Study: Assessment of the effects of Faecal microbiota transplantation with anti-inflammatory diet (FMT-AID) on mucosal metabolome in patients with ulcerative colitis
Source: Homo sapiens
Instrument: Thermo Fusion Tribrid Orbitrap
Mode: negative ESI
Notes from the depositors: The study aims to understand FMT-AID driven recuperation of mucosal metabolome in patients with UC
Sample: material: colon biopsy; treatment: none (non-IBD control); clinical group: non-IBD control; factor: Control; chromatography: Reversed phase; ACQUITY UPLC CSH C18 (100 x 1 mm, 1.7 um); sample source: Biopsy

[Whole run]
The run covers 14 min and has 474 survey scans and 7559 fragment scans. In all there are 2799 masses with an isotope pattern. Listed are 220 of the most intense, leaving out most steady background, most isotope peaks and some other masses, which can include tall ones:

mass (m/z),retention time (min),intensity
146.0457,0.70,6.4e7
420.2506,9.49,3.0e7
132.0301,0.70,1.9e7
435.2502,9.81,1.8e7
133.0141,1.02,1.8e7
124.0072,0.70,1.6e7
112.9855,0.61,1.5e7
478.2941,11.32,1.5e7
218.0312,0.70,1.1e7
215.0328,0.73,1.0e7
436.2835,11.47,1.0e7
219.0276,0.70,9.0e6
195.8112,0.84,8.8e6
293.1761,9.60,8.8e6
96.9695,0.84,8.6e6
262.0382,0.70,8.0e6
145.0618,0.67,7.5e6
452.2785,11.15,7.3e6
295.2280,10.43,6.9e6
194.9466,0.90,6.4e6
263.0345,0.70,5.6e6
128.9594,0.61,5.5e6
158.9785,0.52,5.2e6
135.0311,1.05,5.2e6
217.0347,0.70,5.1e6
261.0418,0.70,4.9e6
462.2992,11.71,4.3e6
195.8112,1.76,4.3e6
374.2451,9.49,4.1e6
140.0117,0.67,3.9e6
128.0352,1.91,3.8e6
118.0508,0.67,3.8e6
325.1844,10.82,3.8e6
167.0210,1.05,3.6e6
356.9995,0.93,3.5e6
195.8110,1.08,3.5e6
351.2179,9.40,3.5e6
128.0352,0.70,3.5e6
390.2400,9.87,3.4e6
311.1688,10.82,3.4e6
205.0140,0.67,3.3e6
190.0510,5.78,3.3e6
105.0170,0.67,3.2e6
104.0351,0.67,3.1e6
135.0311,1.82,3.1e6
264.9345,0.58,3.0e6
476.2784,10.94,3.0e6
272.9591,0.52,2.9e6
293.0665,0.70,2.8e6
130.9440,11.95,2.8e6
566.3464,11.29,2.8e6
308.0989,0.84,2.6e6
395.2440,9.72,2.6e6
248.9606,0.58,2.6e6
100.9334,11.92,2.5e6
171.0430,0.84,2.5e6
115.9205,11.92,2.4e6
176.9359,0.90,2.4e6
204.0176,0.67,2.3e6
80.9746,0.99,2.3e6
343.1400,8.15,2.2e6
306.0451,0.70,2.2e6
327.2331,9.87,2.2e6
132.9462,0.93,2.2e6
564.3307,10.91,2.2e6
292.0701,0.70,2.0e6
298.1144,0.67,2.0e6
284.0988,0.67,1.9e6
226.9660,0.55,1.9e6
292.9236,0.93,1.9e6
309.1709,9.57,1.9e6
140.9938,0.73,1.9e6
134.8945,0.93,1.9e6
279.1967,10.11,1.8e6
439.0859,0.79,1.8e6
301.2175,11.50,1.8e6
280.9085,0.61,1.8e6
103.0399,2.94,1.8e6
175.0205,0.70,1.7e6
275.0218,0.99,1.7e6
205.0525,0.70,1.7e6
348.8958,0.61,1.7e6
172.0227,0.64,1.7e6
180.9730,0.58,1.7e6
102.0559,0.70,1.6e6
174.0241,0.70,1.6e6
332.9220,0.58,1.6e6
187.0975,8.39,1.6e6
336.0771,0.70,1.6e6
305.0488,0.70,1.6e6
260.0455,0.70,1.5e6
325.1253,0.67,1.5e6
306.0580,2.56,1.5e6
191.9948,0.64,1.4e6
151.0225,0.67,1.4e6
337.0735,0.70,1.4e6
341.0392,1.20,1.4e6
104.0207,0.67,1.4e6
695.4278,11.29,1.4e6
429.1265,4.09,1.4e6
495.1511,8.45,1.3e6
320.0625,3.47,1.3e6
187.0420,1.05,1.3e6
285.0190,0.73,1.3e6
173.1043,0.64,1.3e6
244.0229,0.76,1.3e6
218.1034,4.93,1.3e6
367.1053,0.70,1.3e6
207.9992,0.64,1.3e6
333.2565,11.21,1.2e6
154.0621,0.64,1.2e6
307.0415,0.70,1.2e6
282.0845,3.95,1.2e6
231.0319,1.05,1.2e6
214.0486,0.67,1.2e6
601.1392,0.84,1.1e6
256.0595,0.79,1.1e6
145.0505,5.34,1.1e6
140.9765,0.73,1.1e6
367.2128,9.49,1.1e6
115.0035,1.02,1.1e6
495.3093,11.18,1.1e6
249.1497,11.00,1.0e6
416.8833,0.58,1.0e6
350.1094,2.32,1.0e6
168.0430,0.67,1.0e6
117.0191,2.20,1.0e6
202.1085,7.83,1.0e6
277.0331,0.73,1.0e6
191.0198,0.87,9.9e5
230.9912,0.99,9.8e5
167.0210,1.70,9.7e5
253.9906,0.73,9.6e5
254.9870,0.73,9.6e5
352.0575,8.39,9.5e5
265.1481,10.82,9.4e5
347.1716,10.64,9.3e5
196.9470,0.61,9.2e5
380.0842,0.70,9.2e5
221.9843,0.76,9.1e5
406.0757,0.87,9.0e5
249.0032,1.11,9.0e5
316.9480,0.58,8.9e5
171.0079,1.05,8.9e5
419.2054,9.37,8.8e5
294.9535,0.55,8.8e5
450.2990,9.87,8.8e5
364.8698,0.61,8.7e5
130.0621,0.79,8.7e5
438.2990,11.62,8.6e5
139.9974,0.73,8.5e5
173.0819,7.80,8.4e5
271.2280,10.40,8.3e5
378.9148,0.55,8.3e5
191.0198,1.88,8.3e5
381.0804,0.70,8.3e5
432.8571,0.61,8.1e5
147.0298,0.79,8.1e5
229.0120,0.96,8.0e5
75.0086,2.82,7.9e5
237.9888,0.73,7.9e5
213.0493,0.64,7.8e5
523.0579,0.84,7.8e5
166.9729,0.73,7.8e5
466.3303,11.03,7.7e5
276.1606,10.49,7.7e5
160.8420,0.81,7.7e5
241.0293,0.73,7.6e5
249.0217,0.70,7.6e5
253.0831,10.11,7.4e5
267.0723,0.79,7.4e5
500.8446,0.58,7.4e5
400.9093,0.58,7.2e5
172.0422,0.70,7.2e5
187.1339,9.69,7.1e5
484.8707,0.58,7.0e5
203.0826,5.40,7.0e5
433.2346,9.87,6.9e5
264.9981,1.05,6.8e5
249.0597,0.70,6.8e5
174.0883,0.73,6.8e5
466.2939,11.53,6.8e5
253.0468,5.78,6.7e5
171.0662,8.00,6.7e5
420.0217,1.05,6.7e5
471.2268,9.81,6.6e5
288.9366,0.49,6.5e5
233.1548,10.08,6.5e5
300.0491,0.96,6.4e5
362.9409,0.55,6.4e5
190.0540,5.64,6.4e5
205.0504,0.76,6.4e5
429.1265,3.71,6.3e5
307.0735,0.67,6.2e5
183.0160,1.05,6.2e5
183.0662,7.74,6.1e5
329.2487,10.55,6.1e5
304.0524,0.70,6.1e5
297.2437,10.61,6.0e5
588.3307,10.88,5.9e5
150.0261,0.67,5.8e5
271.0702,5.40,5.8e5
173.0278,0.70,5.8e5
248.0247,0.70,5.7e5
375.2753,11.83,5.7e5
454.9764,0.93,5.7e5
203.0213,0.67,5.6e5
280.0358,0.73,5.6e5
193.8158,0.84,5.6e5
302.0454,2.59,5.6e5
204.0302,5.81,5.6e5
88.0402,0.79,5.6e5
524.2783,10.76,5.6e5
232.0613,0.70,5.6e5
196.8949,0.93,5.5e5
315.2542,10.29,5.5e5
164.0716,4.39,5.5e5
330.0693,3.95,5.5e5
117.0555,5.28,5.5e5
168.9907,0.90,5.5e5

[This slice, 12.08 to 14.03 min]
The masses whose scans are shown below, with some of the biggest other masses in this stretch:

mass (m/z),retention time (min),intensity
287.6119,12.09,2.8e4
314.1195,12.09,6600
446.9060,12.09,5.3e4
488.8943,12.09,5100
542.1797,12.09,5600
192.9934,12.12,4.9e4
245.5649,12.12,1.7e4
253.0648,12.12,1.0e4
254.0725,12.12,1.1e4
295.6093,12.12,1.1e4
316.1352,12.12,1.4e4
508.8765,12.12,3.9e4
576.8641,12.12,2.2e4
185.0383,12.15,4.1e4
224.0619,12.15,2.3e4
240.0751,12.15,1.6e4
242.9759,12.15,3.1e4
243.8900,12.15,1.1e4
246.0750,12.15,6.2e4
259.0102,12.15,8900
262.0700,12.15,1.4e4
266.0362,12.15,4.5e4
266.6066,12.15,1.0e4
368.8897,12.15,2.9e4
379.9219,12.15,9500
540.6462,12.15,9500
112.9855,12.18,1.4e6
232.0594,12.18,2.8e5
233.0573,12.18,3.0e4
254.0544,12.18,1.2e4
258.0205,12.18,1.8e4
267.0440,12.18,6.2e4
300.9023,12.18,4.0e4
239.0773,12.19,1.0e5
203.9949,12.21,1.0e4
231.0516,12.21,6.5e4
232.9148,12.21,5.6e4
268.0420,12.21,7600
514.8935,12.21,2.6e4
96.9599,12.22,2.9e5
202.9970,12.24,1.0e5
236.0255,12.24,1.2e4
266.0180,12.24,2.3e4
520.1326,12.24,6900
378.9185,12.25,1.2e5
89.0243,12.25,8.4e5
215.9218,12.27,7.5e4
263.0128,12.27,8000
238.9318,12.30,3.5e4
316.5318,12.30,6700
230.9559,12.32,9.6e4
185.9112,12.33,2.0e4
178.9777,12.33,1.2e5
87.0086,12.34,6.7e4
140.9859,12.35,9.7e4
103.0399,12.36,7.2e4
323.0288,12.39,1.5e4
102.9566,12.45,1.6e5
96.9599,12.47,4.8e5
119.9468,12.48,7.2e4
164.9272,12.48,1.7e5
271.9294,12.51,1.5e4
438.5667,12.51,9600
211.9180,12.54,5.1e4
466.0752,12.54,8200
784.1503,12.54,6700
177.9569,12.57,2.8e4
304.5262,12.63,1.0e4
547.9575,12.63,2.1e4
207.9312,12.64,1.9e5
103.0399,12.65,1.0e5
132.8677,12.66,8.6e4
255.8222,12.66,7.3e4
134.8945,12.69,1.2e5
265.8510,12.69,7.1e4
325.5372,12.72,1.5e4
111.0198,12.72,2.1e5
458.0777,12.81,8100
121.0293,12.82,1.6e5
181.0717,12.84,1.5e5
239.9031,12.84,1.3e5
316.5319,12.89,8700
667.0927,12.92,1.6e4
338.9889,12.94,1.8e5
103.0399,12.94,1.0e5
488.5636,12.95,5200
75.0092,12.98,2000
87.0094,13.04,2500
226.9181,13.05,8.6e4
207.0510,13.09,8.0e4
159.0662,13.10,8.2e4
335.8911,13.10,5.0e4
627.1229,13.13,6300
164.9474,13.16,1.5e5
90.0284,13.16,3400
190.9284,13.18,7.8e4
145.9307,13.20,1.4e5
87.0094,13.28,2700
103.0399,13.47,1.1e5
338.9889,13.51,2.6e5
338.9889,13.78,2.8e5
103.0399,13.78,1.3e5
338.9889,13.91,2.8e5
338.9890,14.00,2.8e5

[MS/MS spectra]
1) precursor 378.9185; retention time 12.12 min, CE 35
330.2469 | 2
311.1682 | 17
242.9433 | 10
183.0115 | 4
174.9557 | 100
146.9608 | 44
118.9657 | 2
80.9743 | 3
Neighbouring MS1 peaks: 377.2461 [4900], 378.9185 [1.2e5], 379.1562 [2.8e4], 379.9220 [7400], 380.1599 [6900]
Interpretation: Reads as inorganic or metal-containing ion.

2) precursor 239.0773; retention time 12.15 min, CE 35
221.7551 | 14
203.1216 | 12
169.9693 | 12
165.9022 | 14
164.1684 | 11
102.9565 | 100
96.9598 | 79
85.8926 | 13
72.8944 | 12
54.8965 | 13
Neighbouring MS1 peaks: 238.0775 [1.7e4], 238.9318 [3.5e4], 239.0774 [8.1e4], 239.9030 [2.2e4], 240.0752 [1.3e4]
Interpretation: Tentative composition C8H15O8-. A better scan would help confirm this. Some main peaks are unassigned, so the spectrum may be mixed.

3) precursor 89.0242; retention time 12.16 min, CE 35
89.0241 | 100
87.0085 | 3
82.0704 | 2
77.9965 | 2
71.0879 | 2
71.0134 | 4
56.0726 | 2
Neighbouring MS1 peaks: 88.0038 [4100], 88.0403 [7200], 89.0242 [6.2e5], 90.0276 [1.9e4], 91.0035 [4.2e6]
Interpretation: Tentative composition C3H5O3-.

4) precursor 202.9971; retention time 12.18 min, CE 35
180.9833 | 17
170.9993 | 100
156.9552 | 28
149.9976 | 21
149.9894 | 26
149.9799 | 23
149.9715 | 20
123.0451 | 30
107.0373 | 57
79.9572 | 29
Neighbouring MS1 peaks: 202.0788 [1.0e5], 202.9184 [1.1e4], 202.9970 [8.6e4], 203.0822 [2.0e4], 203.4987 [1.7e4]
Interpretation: Precursor loses C2H6O to 156.9552.

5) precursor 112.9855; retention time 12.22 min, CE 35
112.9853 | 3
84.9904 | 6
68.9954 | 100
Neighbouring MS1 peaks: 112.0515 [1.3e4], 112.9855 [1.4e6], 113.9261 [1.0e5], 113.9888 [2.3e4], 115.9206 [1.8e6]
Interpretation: Likely Trifluoroacetic acid, O=C(O)C(F)(F)F (C2HF3O2, [M-H]-).
Possible structures for C2HF3O2 [M-H]- (probability): Trifluoroacetic acid, O=C(O)C(F)(F)F, p=81%; other, p=19%
Annotated peaks: 112.9853 C2F3O2- precursor; 84.9904 CF3O- (loss of CO); 68.9954 CF3- (loss of CO2)

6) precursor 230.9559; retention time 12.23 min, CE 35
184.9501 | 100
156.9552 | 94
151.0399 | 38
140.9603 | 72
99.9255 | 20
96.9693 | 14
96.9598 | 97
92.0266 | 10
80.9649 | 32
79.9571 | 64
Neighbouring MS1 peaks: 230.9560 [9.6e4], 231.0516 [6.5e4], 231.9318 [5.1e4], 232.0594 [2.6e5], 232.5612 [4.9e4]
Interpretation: Reads as inorganic or metal-containing ion. The spectrum may be mixed.

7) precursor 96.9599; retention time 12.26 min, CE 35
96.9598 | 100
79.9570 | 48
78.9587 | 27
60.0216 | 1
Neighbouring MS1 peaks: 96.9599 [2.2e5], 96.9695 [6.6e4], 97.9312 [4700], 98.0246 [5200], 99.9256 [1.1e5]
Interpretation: Composition HO4S-; not identified further. May be an in-source fragment.

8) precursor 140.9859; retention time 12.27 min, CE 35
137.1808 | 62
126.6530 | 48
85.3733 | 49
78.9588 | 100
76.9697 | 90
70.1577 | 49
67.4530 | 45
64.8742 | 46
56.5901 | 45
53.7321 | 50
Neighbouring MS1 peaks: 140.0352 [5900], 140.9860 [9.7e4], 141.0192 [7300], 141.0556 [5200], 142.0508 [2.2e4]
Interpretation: Reads as inorganic or metal-containing ion. A better scan would help confirm this.

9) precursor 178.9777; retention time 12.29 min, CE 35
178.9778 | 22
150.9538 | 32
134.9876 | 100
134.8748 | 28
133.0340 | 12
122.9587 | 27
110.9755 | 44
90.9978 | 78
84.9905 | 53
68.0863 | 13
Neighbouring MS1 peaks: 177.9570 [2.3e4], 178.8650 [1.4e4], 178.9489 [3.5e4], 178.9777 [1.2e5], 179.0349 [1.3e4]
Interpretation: Reads as inorganic or metal-containing ion.

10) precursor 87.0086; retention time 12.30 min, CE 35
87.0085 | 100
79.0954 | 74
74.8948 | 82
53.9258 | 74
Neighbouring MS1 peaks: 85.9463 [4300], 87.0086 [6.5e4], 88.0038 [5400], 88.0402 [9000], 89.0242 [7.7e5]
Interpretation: Composition C3H3O3-; not identified further. May be an in-source fragment. Some main peaks are unassigned, so the spectrum may be mixed.

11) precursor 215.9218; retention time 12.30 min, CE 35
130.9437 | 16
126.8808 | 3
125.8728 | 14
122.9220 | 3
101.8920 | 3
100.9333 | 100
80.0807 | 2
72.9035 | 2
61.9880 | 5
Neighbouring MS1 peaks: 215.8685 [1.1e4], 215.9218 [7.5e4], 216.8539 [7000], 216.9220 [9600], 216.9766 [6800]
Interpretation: Reads as inorganic or metal-containing ion.

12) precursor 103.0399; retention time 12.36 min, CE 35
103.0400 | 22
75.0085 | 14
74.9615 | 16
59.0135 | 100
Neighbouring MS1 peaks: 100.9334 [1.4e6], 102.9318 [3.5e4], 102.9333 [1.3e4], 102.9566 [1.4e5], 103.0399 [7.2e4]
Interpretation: Composition C4H7O3-; not identified further.
Annotated peaks: 103.0400 C4H7O3- precursor; 75.0085 C2H3O3- (loss of C2H4); 59.0135 C2H3O2- (loss of C2H4O)

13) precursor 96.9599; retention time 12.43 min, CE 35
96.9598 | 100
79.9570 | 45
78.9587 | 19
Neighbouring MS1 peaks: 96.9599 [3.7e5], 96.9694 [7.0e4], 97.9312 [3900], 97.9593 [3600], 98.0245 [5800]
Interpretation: Composition HO4S-; not identified further. May be an in-source fragment.

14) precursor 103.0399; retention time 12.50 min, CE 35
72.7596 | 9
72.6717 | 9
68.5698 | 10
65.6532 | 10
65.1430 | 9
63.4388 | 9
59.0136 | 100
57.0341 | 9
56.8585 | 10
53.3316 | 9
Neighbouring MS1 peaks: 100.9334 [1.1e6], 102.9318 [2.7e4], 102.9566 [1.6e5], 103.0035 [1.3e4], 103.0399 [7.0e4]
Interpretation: Composition C4H7O3-; not identified further. The spectrum may be mixed.
Annotated peaks: 59.0136 C2H3O2- (loss of C2H4O); 57.0341 C3H5O- (loss of CH2O2)

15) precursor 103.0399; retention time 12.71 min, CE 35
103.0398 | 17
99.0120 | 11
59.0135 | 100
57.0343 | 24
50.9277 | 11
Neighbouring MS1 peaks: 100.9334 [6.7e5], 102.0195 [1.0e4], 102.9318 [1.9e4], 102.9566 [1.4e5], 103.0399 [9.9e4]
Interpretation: Composition C4H7O3-; not identified further.
Annotated peaks: 103.0398 C4H7O3- precursor; 59.0135 C2H3O2- (loss of C2H4O); 57.0343 C3H5O- (loss of CH2O2)

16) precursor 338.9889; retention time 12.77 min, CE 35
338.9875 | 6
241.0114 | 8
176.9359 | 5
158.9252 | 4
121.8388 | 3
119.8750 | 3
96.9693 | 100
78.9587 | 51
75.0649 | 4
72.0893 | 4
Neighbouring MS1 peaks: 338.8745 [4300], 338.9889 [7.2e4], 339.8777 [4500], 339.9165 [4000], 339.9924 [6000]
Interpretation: C6H13O12P2-; most likely C6H14O12P2 as [M-H]-. No structure assigned.
Annotated peaks: 338.9875 C6H13O12P2- precursor; 241.0114 C6H10O8P- (loss of H3PO4); 96.9693 H2O4P-; 78.9587 O3P-

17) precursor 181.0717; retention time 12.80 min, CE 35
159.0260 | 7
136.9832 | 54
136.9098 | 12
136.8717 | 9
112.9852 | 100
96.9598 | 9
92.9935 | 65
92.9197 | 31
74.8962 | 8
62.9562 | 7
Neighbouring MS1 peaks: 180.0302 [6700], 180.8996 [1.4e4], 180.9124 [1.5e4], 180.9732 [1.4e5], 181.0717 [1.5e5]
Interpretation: Tentative composition C6H13O6-. Some main peaks are unassigned, so the spectrum may be mixed. The spectrum may be mixed.

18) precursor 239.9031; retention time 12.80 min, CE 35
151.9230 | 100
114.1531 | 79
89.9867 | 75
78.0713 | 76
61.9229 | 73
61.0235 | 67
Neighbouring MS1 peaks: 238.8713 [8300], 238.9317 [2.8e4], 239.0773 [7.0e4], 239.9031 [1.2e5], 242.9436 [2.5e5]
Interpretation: Reads as inorganic or metal-containing ion. A better scan would help confirm this.

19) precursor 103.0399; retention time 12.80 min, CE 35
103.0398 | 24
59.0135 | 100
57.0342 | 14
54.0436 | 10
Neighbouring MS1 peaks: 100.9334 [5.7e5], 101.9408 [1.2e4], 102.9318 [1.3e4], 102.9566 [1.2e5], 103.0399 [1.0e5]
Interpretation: Composition C4H7O3-; not identified further.
Annotated peaks: 103.0398 C4H7O3- precursor; 59.0135 C2H3O2- (loss of C2H4O); 57.0342 C3H5O- (loss of CH2O2)

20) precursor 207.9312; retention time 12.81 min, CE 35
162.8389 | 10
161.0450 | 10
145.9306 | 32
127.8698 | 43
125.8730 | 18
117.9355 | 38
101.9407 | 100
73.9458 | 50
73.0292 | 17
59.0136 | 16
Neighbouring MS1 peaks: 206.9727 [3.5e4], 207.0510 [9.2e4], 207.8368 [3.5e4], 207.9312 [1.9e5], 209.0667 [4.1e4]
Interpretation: Reads as inorganic or metal-containing ion.

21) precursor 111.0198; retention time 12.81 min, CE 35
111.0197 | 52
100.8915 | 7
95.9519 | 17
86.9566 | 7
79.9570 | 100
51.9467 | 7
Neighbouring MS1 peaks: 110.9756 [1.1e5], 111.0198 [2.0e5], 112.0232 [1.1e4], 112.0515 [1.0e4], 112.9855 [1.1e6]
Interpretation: Reads as inorganic or metal-containing ion.

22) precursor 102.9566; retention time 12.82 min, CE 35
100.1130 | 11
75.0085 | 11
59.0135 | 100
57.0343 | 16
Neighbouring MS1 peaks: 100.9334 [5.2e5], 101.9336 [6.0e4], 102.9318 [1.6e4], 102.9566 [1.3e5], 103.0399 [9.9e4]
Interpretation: Reads as inorganic or metal-containing ion. A better scan would help confirm this. The spectrum may be mixed.

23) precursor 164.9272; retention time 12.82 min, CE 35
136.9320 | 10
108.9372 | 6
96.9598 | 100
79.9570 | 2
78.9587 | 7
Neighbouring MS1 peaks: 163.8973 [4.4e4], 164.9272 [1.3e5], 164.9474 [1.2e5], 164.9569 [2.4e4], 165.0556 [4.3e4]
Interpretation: Reads as inorganic or metal-containing ion. The spectrum may be mixed.

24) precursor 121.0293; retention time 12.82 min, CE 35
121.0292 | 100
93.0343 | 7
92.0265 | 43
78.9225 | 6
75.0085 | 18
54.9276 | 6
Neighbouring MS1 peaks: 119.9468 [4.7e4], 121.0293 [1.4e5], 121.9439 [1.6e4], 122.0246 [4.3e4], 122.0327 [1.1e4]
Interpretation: [M-H]- of C7H6O2; a weak lead is 4-hydroxybenzaldehyde, O=Cc1ccc(O)cc1 or something close to it.
Possible structures for C7H6O2 [M-H]- (probability): 4-hydroxybenzaldehyde, O=Cc1ccc(O)cc1, p=32%; 3-Hydroxybenzaldehyde, O=Cc1cccc(O)c1, p=18%; 3-(hydroxymethylidene)cyclopenta-1,4-diene-1-carbaldehyde, O=CC1=CC(=CO)C=C1, p=4%; other, p=46%
Annotated peaks: 121.0292 C7H5O2- precursor; 93.0343 C6H5O- (loss of CO); 92.0265 C6H4O-•

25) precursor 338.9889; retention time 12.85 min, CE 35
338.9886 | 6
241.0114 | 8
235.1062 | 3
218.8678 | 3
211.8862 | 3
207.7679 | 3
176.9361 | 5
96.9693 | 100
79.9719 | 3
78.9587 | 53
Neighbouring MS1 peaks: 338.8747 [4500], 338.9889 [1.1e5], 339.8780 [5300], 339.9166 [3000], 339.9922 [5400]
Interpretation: C6H13O12P2-; most likely C6H14O12P2 as [M-H]-. No structure assigned.
Annotated peaks: 338.9886 C6H13O12P2- precursor; 241.0114 C6H10O8P- (loss of H3PO4); 96.9693 H2O4P-; 78.9587 O3P-

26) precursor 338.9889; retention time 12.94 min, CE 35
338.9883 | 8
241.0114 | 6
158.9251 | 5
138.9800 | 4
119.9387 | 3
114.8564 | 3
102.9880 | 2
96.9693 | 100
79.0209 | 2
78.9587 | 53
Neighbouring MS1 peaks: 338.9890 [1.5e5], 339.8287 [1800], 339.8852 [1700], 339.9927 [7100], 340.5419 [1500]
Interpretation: C6H13O12P2-; most likely C6H14O12P2 as [M-H]-. No structure assigned.
Annotated peaks: 338.9883 C6H13O12P2- precursor; 241.0114 C6H10O8P- (loss of H3PO4); 138.9800 C2H4O5P-; 96.9693 H2O4P-; 78.9587 O3P-

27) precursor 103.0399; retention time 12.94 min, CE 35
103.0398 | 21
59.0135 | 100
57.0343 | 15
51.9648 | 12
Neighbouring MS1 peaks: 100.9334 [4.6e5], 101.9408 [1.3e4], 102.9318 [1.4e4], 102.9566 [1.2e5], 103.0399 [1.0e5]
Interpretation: Composition C4H7O3-; not identified further.
Annotated peaks: 103.0398 C4H7O3- precursor; 59.0135 C2H3O2- (loss of C2H4O); 57.0343 C3H5O- (loss of CH2O2)

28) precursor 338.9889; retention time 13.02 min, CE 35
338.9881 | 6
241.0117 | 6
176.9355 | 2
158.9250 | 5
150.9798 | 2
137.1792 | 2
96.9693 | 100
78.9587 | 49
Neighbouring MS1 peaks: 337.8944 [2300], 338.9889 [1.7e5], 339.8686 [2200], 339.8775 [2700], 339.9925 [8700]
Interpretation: C6H13O12P2-; most likely C6H14O12P2 as [M-H]-. No structure assigned. Likely class: Organooxygen compounds.
Annotated peaks: 338.9881 C6H13O12P2- precursor; 241.0117 C6H10O8P- (loss of H3PO4); 96.9693 H2O4P-; 78.9587 O3P-

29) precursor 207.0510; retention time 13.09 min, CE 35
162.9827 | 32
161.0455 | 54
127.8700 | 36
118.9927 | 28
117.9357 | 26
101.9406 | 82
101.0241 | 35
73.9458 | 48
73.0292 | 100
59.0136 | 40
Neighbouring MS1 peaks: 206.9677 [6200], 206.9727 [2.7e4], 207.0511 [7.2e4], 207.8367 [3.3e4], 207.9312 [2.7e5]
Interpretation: Composition C7H11O7-; not identified further. Some main peaks are unassigned, so the spectrum may be mixed.

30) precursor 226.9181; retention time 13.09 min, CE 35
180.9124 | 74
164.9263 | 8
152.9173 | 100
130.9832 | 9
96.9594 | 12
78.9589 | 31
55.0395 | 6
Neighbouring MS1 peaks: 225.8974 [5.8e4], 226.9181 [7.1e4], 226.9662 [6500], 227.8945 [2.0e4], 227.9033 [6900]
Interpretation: Reads as inorganic or metal-containing ion.

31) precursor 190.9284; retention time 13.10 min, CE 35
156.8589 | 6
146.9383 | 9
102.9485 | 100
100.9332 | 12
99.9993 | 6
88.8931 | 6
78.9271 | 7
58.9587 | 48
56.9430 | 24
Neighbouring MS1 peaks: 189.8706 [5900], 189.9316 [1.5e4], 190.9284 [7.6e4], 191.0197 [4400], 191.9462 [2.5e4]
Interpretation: Reads as inorganic or metal-containing ion.

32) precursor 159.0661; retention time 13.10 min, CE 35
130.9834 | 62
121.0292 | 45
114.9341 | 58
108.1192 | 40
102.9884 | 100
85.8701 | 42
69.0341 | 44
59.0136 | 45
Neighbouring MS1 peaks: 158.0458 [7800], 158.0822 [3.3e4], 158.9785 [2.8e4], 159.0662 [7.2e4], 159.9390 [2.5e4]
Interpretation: Tentative composition C7H11O4-. A better scan would help confirm this. Some main peaks are unassigned, so the spectrum may be mixed.

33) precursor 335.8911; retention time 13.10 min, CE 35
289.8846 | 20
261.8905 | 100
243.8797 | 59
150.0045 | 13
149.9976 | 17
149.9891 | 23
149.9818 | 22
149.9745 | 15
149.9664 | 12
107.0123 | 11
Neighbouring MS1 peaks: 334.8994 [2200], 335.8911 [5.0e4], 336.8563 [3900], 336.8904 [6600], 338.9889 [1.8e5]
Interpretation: Reads as inorganic or metal-containing ion.

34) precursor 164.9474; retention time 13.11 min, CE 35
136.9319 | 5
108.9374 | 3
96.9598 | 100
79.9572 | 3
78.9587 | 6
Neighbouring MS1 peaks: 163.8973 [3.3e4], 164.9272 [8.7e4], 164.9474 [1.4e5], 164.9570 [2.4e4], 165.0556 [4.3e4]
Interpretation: Reads as inorganic or metal-containing ion. The spectrum may be mixed.

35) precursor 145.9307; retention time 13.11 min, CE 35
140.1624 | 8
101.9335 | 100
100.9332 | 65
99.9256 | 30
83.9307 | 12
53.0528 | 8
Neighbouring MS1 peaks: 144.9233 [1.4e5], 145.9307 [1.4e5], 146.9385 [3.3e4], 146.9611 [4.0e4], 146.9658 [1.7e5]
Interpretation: Reads as inorganic or metal-containing ion.

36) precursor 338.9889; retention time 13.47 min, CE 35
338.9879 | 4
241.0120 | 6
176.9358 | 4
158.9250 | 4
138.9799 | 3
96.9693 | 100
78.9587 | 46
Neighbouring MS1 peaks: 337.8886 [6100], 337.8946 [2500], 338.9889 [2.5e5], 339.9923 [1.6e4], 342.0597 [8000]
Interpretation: C6H13O12P2-; most likely C6H14O12P2 as [M-H]-. No structure assigned.
Annotated peaks: 338.9879 C6H13O12P2- precursor; 241.0120 C6H10O8P- (loss of H3PO4); 96.9693 H2O4P-; 78.9587 O3P-

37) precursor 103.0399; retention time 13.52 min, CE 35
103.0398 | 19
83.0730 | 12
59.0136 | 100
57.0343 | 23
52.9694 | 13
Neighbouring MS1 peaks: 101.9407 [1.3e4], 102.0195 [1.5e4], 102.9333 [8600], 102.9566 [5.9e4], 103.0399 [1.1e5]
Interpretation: Composition C4H7O3-; not identified further.
Annotated peaks: 103.0398 C4H7O3- precursor; 59.0136 C2H3O2- (loss of C2H4O); 57.0343 C3H5O- (loss of CH2O2)

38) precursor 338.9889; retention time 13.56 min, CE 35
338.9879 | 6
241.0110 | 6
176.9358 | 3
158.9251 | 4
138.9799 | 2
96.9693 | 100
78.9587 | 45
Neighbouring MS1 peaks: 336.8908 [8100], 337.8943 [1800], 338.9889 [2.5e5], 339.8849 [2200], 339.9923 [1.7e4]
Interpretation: C6H13O12P2-; most likely C6H14O12P2 as [M-H]-. No structure assigned. Likely class: Organooxygen compounds.
Annotated peaks: 338.9879 C6H13O12P2- precursor; 241.0110 C6H10O8P- (loss of H3PO4); 96.9693 H2O4P-; 78.9587 O3P-

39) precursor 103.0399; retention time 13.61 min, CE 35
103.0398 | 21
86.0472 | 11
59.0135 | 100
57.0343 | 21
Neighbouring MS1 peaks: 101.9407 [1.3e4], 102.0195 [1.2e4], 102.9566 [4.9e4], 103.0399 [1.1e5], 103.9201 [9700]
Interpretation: Composition C4H7O3-; not identified further.
Annotated peaks: 103.0398 C4H7O3- precursor; 59.0135 C2H3O2- (loss of C2H4O); 57.0343 C3H5O- (loss of CH2O2)

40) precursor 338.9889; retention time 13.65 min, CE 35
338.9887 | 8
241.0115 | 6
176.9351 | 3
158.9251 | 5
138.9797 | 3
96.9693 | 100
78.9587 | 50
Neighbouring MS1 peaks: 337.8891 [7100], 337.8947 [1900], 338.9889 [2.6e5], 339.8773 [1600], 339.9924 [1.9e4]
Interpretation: C6H13O12P2-; most likely C6H14O12P2 as [M-H]-. No structure assigned.
Annotated peaks: 338.9887 C6H13O12P2- precursor; 241.0115 C6H10O8P- (loss of H3PO4); 96.9693 H2O4P-; 78.9587 O3P-

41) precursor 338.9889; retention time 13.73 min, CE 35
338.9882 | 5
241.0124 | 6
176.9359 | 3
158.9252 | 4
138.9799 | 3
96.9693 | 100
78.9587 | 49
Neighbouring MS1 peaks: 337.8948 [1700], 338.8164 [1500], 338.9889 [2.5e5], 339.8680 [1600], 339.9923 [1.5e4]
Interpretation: C6H13O12P2-; most likely C6H14O12P2 as [M-H]-. No structure assigned.
Annotated peaks: 338.9882 C6H13O12P2- precursor; 96.9693 H2O4P-; 78.9587 O3P-

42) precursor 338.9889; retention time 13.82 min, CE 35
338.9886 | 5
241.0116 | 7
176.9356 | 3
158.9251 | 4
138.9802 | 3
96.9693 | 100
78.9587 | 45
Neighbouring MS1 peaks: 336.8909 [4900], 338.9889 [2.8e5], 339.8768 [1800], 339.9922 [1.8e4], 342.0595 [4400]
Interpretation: C6H13O12P2-; most likely C6H14O12P2 as [M-H]-. No structure assigned.
Annotated peaks: 338.9886 C6H13O12P2- precursor; 241.0116 C6H10O8P- (loss of H3PO4); 96.9693 H2O4P-; 78.9587 O3P-

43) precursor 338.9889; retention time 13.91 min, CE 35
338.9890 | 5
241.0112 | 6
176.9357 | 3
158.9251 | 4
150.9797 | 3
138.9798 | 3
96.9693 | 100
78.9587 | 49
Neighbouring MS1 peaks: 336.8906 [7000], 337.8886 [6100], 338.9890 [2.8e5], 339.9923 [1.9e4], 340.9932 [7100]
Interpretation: C6H13O12P2-; most likely C6H14O12P2 as [M-H]-. No structure assigned.
Annotated peaks: 338.9890 C6H13O12P2- precursor; 241.0112 C6H10O8P- (loss of H3PO4); 96.9693 H2O4P-; 78.9587 O3P-

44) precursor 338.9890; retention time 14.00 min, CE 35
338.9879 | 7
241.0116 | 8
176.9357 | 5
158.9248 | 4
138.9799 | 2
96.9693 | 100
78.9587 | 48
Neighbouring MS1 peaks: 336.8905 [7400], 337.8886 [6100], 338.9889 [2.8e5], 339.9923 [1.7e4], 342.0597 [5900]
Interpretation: C6H13O12P2-; most likely C6H14O12P2 as [M-H]-. No structure assigned.
Annotated peaks: 338.9879 C6H13O12P2- precursor; 241.0116 C6H10O8P- (loss of H3PO4); 96.9693 H2O4P-; 78.9587 O3P-

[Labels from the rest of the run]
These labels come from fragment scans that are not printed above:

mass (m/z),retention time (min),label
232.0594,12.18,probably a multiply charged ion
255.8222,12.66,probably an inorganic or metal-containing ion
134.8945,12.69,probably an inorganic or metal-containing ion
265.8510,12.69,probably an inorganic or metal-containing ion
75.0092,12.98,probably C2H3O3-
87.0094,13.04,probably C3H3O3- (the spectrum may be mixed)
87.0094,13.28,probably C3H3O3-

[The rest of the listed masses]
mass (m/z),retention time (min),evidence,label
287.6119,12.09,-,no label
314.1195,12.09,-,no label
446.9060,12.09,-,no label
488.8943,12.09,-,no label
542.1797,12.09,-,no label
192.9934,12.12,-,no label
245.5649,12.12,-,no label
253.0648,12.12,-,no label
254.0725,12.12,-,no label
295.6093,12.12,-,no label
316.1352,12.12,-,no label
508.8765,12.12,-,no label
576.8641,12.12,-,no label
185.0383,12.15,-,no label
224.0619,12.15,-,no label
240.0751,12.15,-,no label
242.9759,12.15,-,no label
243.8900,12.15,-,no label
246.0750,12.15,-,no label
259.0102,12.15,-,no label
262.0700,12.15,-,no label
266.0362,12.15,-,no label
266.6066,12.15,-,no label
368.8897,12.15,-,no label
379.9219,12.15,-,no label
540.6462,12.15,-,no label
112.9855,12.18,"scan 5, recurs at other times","likely Trifluoroacetic acid, C2HF3O2 [M-H]-, usually a lab contaminant (perhaps background, or a peak's tail)"
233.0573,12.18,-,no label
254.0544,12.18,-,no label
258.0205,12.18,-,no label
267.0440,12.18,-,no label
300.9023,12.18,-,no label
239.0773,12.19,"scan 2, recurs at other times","tentatively C8H15O8- (the spectrum may be mixed) (perhaps background, or a peak's tail)"
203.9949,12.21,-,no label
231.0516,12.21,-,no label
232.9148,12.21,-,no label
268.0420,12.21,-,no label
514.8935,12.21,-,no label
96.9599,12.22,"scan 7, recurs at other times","probably HO4S- (perhaps background, or a peak's tail)"
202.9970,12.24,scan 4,no label
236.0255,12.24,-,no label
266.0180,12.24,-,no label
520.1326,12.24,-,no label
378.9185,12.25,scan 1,probably an inorganic or metal-containing ion
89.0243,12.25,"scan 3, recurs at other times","tentatively C3H5O3- (perhaps background, or a peak's tail)"
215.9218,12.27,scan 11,probably an inorganic or metal-containing ion
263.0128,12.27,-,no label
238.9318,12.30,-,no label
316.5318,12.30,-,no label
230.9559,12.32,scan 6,probably an inorganic or metal-containing ion
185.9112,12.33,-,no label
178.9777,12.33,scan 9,probably an inorganic or metal-containing ion
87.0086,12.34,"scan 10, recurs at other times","probably C3H3O3- (the spectrum may be mixed) (perhaps background, or a peak's tail)"
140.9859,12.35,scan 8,probably an inorganic or metal-containing ion
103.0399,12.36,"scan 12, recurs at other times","C4H7O3- (perhaps background, or a peak's tail)"
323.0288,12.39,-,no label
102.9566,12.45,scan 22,probably an inorganic or metal-containing ion
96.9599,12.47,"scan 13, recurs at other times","probably HO4S- (perhaps background, or a peak's tail)"
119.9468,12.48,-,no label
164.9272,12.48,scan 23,probably an inorganic or metal-containing ion
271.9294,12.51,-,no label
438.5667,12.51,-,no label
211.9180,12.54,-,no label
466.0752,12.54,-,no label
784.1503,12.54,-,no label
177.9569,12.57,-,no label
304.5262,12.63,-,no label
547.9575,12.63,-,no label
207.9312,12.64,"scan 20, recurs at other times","probably an inorganic or metal-containing ion (perhaps background, or a peak's tail)"
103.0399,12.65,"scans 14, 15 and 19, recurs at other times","C4H7O3- (the spectrum may be mixed) (perhaps background, or a peak's tail)"
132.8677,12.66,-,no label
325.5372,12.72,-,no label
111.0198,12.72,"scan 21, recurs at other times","probably an inorganic or metal-containing ion (perhaps background, or a peak's tail)"
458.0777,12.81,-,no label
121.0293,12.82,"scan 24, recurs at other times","tentatively 4-hydroxybenzaldehyde or an isomer, C7H6O2 [M-H]- (perhaps background, or a peak's tail)"
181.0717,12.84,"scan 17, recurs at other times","tentatively C6H13O6- (the spectrum may be mixed) (perhaps background, or a peak's tail)"
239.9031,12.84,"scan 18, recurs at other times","probably an inorganic or metal-containing ion (perhaps background, or a peak's tail)"
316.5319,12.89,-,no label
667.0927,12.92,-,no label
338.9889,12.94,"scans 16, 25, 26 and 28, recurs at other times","probably C6H14O12P2 [M-H]- (perhaps background, or a peak's tail)"
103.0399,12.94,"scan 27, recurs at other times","C4H7O3- (perhaps background, or a peak's tail)"
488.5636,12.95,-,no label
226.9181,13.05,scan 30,probably an inorganic or metal-containing ion
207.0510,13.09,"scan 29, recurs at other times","probably C7H11O7- (the spectrum may be mixed) (perhaps background, or a peak's tail)"
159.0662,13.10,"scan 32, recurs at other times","tentatively C7H11O4- (the spectrum may be mixed) (perhaps background, or a peak's tail)"
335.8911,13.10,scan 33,probably an inorganic or metal-containing ion
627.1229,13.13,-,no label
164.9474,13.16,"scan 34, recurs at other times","probably an inorganic or metal-containing ion (perhaps background, or a peak's tail)"
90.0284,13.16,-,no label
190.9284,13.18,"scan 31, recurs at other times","probably an inorganic or metal-containing ion (perhaps background, or a peak's tail)"
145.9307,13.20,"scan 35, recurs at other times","probably an inorganic or metal-containing ion (perhaps background, or a peak's tail)"
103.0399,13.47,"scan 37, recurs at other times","C4H7O3- (perhaps background, or a peak's tail)"
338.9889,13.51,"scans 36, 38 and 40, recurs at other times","probably C6H14O12P2 [M-H]- (perhaps background, or a peak's tail)"
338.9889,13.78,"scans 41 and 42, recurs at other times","probably C6H14O12P2 [M-H]- (perhaps background, or a peak's tail)"
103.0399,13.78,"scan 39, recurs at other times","C4H7O3- (perhaps background, or a peak's tail)"
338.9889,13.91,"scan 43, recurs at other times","probably C6H14O12P2 [M-H]- (perhaps background, or a peak's tail)"
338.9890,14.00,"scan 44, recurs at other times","probably C6H14O12P2 [M-H]- (perhaps background, or a peak's tail)"